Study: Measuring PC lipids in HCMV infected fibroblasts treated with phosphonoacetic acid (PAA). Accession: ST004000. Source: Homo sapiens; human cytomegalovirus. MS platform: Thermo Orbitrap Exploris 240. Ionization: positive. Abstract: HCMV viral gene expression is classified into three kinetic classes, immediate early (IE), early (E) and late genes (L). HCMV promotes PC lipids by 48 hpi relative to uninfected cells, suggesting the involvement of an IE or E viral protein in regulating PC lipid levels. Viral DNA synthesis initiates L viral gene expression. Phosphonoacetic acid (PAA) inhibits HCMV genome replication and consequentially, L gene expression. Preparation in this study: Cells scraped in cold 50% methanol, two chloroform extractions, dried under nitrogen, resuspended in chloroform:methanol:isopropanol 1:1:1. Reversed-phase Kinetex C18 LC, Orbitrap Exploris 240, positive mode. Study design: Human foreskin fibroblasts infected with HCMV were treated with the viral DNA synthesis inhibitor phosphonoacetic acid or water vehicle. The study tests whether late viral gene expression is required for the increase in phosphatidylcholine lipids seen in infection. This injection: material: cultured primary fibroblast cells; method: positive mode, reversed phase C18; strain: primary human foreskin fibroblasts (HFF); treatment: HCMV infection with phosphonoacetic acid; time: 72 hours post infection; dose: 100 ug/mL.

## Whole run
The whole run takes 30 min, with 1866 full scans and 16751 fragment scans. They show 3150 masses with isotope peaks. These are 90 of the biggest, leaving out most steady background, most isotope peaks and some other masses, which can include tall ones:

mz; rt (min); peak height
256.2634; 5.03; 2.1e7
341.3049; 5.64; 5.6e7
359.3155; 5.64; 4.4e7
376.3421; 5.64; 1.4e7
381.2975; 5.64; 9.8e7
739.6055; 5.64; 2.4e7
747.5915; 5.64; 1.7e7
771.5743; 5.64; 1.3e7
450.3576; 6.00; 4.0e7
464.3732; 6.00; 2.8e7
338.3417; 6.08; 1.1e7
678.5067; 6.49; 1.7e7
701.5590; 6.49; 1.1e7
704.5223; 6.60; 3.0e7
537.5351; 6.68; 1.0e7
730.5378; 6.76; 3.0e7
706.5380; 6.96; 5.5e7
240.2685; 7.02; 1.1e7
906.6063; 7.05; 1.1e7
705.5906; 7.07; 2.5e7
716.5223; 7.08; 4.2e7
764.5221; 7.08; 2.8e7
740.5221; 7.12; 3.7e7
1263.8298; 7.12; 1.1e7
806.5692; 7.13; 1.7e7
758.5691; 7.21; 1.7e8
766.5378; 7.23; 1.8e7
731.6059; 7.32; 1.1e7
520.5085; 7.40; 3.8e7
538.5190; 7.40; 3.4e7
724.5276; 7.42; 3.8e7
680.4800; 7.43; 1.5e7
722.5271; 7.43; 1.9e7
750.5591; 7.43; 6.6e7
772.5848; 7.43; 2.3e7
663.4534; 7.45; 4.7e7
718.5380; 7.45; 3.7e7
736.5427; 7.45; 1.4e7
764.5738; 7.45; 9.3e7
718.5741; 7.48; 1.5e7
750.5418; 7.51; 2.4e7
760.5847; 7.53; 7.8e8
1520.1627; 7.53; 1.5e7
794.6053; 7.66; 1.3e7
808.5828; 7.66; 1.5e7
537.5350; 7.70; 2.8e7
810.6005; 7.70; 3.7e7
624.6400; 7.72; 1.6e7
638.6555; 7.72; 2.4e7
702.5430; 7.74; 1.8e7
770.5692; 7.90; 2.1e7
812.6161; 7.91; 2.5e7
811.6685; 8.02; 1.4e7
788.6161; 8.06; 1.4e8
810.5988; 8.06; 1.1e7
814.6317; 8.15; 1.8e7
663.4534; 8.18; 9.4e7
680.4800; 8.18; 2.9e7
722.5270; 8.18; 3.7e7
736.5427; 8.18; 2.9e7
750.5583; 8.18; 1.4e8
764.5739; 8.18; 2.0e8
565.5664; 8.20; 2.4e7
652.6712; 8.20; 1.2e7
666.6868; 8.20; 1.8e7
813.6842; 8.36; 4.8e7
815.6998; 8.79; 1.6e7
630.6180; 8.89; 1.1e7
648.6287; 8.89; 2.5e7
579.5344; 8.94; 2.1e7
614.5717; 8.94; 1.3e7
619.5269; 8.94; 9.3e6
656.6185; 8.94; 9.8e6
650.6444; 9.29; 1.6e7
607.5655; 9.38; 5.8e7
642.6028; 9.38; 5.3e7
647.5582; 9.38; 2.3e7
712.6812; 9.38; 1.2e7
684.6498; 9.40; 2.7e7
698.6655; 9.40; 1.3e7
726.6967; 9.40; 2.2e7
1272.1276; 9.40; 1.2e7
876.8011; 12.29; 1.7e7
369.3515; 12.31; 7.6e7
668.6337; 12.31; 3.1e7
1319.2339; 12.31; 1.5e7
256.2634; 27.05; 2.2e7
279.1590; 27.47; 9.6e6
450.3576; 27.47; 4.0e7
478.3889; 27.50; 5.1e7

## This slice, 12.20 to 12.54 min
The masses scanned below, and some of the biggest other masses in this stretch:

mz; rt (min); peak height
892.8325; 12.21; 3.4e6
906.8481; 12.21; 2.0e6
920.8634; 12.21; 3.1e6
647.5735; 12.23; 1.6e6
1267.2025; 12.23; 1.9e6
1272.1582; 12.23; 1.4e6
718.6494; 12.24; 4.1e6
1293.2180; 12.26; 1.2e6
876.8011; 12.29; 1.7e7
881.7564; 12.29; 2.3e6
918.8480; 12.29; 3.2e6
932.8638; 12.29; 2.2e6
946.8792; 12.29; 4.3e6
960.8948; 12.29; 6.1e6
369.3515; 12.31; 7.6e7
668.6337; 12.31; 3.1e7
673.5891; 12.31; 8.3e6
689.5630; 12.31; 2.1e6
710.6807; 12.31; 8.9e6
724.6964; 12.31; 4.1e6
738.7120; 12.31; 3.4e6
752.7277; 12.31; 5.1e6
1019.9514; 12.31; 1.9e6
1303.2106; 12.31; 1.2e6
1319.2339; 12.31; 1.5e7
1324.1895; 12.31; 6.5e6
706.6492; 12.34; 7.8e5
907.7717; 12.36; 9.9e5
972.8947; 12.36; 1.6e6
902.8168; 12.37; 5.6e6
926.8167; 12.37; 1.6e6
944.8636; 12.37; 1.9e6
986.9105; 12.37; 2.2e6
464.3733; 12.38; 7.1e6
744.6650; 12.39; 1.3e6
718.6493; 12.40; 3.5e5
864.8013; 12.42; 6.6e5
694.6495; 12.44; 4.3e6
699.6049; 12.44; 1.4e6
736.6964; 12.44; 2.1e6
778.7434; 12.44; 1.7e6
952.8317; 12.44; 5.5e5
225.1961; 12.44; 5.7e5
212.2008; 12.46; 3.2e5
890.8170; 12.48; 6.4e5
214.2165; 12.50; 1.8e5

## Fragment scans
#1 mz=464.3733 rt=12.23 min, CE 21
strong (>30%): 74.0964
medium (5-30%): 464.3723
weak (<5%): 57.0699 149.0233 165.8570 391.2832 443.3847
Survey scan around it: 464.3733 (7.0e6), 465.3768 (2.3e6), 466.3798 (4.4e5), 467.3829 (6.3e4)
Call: Best ion formula, uncertain: C28H50NO4+.
Fragment ions: 74.0964 = C4H12N+; 464.3723 = precursor

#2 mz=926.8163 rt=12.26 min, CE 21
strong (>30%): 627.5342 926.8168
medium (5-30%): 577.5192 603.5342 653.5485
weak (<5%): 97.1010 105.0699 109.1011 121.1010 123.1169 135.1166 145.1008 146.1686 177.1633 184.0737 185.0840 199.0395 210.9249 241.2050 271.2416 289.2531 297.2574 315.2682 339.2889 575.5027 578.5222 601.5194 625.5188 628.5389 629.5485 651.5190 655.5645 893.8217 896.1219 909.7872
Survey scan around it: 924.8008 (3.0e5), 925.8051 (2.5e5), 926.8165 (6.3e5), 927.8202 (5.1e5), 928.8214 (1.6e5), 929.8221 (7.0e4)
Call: Lipid: TG 56:5 (C59H104O6, [M+NH4]+).
Fragment ions: 97.1010 = C7H13+; 105.0699 = C8H9+; 109.1011 = C8H13+; 121.1010 = C9H13+; 123.1169 = C9H15+; 135.1166 = C10H15+; 177.1633 = C13H21+; 271.2416 = C20H31+; 289.2531 = C20H33O+; 297.2574 = C22H33+; 315.2682 = C22H35O+; 339.2889 = C21H39O3+; 575.5027 = C37H67O4+; 577.5192 = C37H69O4+; 601.5194 = C39H69O4+; 603.5342 = C39H71O4+; 625.5188 = C41H69O4+; 627.5342 = C41H71O4+; 629.5485 = C41H73O4+; 653.5485 = C43H73O4+; 655.5645 = C43H75O4+; 926.8168 = precursor

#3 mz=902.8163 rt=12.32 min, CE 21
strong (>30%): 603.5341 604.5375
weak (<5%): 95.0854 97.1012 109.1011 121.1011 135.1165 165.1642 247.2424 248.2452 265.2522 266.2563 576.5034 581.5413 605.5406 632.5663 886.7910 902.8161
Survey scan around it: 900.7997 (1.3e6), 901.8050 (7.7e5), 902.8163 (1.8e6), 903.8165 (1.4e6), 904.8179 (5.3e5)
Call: Level 3: TG 54:3 | C57H104O6 | [M+NH4]+.
Fragment ions: 265.2522 = C18H33O+; 603.5341 = C39H71O4+; 902.8161 = precursor

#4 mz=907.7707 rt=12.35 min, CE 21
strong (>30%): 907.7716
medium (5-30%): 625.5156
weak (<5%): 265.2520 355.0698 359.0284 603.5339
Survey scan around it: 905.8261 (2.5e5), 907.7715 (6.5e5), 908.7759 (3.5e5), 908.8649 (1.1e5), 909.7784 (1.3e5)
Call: Elutes with scan 3, and together they fit one molecule, C57H104O6, as [M+NH4]+ there and [M+Na]+ here. The ion is then C57H104NaO6+.
Fragment ions: 265.2520 = C18H33O+; 603.5339 = C39H71O4+; 625.5156 = C39H70NaO4+; 907.7716 = precursor

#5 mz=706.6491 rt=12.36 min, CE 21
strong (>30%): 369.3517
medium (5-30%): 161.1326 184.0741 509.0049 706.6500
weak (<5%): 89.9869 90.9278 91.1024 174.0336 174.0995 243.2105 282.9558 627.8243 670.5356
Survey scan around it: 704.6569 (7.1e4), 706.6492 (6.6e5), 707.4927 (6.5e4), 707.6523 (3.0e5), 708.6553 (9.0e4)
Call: [M+NH4]+ of CE 21:3, C48H80O2 (rule-based lipid annotation).
Fragment ions: 161.1326 = C12H17+; 243.2105 = C18H27+; 369.3517 = C27H45+; 706.6500 = precursor

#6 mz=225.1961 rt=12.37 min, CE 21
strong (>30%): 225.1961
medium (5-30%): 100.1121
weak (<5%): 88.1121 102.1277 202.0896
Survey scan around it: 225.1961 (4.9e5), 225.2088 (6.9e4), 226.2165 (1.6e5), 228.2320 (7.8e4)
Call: [M+H]+ of C13H24N2O: Dicyclohexylurea, O=C(NC1CCCCC1)NC1CCCCC1.
Structure candidates for C13H24N2O [M+H]+, most likely first: 92% Dicyclohexylurea, O=C(NC1CCCCC1)NC1CCCCC1; 8% not listed
Fragment ions: 88.1121 = C5H14N+; 100.1121 = C6H14N+ (piece *NC1CCCCC1); 102.1277 = C6H16N+; 225.1961 = precursor

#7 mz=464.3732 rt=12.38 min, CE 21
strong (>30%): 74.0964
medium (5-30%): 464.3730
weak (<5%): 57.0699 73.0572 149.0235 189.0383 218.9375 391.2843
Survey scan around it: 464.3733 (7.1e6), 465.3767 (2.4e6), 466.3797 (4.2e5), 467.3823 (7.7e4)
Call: Best ion formula, uncertain: C28H50NO4+.
Fragment ions: 74.0964 = C4H12N+; 464.3730 = precursor

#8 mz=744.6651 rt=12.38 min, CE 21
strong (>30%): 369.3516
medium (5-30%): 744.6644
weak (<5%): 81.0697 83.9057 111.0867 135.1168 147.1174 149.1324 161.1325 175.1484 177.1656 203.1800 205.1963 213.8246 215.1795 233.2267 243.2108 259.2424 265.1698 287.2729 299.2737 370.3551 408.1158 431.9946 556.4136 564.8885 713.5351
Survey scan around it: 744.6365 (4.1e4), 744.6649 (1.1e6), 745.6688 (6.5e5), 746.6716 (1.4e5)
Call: cholesteryl ester; CE 24:5; C51H82O2; [M+NH4]+.
Fragment ions: 369.3516 = C27H45+; 744.6644 = precursor

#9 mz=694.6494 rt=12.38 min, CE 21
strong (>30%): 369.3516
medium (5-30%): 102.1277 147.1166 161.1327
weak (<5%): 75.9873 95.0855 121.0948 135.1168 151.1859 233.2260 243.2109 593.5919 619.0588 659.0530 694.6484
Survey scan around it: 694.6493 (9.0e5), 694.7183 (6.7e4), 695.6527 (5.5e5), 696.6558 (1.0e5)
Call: Ion formula C47H84NO2+; adduct and structure open.
Fragment ions: 147.1166 = C11H15+; 161.1327 = C12H17+; 369.3516 = C27H45+; 694.6484 = precursor

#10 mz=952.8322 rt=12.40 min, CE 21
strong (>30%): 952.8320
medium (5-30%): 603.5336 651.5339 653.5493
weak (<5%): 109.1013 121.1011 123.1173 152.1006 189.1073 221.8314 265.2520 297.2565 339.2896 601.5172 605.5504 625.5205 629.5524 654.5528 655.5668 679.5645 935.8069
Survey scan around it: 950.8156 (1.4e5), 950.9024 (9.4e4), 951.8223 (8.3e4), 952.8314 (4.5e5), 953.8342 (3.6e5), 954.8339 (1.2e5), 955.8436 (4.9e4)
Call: Lipid: TG 58:6 (C61H106O6, [M+NH4]+).
Fragment ions: 109.1013 = C8H13+; 121.1011 = C9H13+; 123.1173 = C9H15+; 265.2520 = C18H33O+; 339.2896 = C21H39O3+; 601.5172 = C39H69O4+; 603.5336 = C39H71O4+; 605.5504 = C39H73O4+; 625.5205 = C41H69O4+; 651.5339 = C43H71O4+; 653.5493 = C43H73O4+; 655.5668 = C43H75O4+; 679.5645 = C45H75O4+; 935.8069 = C61H107O6+ loss of NH3; 952.8320 = precursor

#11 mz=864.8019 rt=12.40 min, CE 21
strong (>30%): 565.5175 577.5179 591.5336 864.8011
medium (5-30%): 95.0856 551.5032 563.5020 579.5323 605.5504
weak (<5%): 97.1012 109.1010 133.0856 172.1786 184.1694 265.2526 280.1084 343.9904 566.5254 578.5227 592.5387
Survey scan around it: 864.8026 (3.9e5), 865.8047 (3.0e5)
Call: [M+NH4]+ of TG 51:1, C54H102O6 (rule-based lipid annotation).
Fragment ions: 95.0856 = C7H11+; 97.1012 = C7H13+; 109.1010 = C8H13+; 184.1694 = C11H22NO+; 265.2526 = C18H33O+; 551.5032 = C35H67O4+; 563.5020 = C36H67O4+; 565.5175 = C36H69O4+; 577.5179 = C37H69O4+; 591.5336 = C38H71O4+; 605.5504 = C39H73O4+; 864.8011 = precursor

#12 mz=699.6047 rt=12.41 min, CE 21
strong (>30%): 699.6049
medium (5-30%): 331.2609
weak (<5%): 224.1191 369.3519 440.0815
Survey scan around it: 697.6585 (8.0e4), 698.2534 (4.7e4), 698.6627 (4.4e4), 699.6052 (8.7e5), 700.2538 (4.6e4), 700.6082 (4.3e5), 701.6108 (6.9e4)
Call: A weak lead: CE 20:2, C47H80O2, [M+Na]+. Another ion of the same compound would help confirm this.
Fragment ions: 331.2609 = C20H36NaO2+; 369.3519 = C27H45+; 699.6049 = precursor

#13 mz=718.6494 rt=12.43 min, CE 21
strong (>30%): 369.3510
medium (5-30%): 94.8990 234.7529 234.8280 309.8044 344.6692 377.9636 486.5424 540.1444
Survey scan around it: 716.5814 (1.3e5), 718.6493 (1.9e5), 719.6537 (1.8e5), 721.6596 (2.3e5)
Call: Fragments are those of a cholesteryl ester. Mass fits CE 22:4, C49H80O2, as [M+NH4]+.
Fragment ions: 369.3510 = C27H45+

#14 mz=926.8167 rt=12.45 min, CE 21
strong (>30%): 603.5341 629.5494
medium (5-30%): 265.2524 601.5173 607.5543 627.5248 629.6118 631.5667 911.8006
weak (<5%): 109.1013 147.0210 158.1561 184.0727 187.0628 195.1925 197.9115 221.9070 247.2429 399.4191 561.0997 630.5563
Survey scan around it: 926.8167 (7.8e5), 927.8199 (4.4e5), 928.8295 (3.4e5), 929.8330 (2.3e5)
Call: Ion C59H108NO6+, likely [M+NH4]+ of C59H104O6; structure open. Likely class: Glycerolipids.
Fragment ions: 109.1013 = C8H13+; 247.2429 = C18H31+; 265.2524 = C18H33O+; 601.5173 = C39H69O4+; 603.5341 = C39H71O4+; 629.5494 = C41H73O4+; 631.5667 = C41H75O4+

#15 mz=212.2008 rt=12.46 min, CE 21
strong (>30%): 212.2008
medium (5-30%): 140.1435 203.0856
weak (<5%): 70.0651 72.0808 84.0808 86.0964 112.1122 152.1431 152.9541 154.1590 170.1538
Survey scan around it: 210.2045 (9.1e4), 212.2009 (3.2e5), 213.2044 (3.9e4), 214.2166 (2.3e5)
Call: Ion formula C13H26NO+; adduct and structure open.
Fragment ions: 70.0651 = C4H8N+; 72.0808 = C4H10N+; 84.0808 = C5H10N+; 86.0964 = C5H12N+; 112.1122 = C7H14N+; 140.1435 = C9H18N+ loss of C4H8O; 152.1431 = C10H18N+ loss of C3H8O; 154.1590 = C10H20N+ loss of C3H6O; 170.1538 = C10H20NO+ loss of C3H6; 212.2008 = precursor

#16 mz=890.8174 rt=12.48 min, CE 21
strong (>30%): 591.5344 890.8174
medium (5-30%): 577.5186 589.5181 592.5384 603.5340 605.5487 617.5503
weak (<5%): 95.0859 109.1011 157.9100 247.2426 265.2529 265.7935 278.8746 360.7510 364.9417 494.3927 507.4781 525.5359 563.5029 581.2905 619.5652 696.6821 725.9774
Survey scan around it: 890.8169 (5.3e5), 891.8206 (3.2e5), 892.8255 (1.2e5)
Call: Lipid: TG 53:2 (C56H104O6, [M+NH4]+). Only the total of carbons and double bonds is known.
Fragment ions: 109.1011 = C8H13+; 265.2529 = C18H33O+; 563.5029 = C36H67O4+; 577.5186 = C37H69O4+; 589.5181 = C38H69O4+; 591.5344 = C38H71O4+; 603.5340 = C39H71O4+; 605.5487 = C39H73O4+; 617.5503 = C40H73O4+; 890.8174 = precursor

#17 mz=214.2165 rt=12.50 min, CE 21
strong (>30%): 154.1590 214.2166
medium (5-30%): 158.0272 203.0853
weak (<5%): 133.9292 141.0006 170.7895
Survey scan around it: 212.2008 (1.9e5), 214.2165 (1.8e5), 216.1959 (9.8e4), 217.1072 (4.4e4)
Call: Ion C13H28NO+, likely [M+H]+ of C13H27NO; structure open.
Fragment ions: 154.1590 = C10H20N+ loss of C3H8O; 214.2166 = precursor

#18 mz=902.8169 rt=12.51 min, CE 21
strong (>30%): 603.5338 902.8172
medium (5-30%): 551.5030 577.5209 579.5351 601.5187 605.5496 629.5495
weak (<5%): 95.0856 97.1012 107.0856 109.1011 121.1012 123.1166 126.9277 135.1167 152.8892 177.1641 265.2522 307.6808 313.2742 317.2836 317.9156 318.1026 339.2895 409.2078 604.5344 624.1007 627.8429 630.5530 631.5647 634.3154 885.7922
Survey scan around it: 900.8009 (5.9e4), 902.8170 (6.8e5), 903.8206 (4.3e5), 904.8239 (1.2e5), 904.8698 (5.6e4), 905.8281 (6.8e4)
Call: triacylglycerol; TG 54:3; C57H104O6; [M+NH4]+. Sum composition; the individual chains are not resolved.
Fragment ions: 95.0856 = C7H11+; 97.1012 = C7H13+; 107.0856 = C8H11+; 109.1011 = C8H13+; 121.1012 = C9H13+; 123.1166 = C9H15+; 135.1167 = C10H15+; 177.1641 = C13H21+; 265.2522 = C18H33O+; 313.2742 = C19H37O3+; 317.2836 = C22H37O+; 339.2895 = C21H39O3+; 551.5030 = C35H67O4+; 579.5351 = C37H71O4+; 601.5187 = C39H69O4+; 603.5338 = C39H71O4+; 605.5496 = C39H73O4+; 629.5495 = C41H73O4+; 631.5647 = C41H75O4+; 885.7922 = C57H105O6+ loss of NH3; 902.8172 = precursor

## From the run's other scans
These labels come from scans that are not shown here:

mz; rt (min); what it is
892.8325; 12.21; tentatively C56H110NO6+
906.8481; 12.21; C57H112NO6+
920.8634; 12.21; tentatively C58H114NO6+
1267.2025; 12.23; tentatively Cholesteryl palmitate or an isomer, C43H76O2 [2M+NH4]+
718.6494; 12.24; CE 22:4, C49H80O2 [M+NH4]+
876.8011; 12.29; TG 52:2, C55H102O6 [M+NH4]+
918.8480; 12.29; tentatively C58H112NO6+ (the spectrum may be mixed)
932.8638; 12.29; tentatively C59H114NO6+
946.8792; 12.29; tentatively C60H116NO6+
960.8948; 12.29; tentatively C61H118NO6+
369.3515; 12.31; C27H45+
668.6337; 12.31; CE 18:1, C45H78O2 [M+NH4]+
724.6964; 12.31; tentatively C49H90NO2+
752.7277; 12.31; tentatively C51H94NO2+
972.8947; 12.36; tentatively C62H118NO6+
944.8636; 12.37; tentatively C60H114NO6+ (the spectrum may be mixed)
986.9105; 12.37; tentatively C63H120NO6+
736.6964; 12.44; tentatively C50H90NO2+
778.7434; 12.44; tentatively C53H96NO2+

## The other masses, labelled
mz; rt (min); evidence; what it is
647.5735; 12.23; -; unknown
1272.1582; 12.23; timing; probably [2M+Na]+ of the molecule that gives 1267.2025 (tentatively Cholesteryl palmitate or an isomer)
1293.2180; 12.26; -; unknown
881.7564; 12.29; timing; probably [M+Na]+ of the molecule that gives 876.8011 (TG 52:2)
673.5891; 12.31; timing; probably [M+Na]+ of the molecule that gives 668.6337 (CE 18:1)
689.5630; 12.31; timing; probably [M+K]+ of the molecule that gives 668.6337 (CE 18:1)
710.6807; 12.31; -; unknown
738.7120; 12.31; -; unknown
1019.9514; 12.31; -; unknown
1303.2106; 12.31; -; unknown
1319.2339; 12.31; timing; probably [2M+NH4]+ of the molecule that gives 668.6337 (CE 18:1)
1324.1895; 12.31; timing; probably [2M+Na]+ of the molecule that gives 668.6337 (CE 18:1)
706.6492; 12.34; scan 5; CE 21:3, C48H80O2 [M+NH4]+
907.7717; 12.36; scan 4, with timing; probably [M+Na]+ of the molecule that gives 902.8168 (TG 54:3)
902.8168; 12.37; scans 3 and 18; TG 54:3, C57H104O6 [M+NH4]+
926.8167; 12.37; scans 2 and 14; TG 56:5, C59H104O6 [M+NH4]+
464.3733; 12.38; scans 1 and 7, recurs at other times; tentatively C28H50NO4+ (perhaps background, or a peak's tail)
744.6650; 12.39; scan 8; CE 24:5, C51H82O2 [M+NH4]+
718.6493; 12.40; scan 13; CE 22:4, C49H80O2 [M+NH4]+
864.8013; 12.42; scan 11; TG 51:1, C54H102O6 [M+NH4]+
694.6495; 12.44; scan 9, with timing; probably [M+NH4]+ of the molecule that gives 699.6049 (tentatively CE 20:2)
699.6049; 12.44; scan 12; tentatively CE 20:2, C47H80O2 [M+Na]+
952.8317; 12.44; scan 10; TG 58:6, C61H106O6 [M+NH4]+
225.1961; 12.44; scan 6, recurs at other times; Dicyclohexylurea, C13H24N2O [M+H]+, usually a lab contaminant (perhaps background, or a peak's tail)
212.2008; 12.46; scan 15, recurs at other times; C13H26NO+ (perhaps background, or a peak's tail)
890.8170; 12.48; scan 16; TG 53:2, C56H104O6 [M+NH4]+
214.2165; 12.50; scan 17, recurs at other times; probably C13H27NO [M+H]+ (perhaps background, or a peak's tail)

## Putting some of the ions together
- At 12.23 min, 2 masses probably come from one molecule, tentatively Cholesteryl palmitate or an isomer (C43H76O2): 1267.2025 [2M+NH4]+ and 1272.1582 [2M+Na]+.
- At 12.29 min, 2 masses probably come from one molecule, TG 52:2 (C55H102O6): 876.8011 [M+NH4]+ and 881.7564 [M+Na]+.
- At 12.31 min, 5 masses probably come from one molecule, CE 18:1 (C45H78O2): 668.6337 [M+NH4]+, 673.5891 [M+Na]+, 689.5630 [M+K]+, 1324.1895 [2M+Na]+ and 1319.2339 [2M+NH4]+.
- At 12.37 min, 2 masses probably come from one molecule, TG 54:3 (C57H104O6): 902.8168 [M+NH4]+ and 907.7717 [M+Na]+.
- At 12.44 min, 2 masses probably come from one molecule, tentatively CE 20:2 (C47H80O2): 699.6049 [M+Na]+ and 694.6495 [M+NH4]+.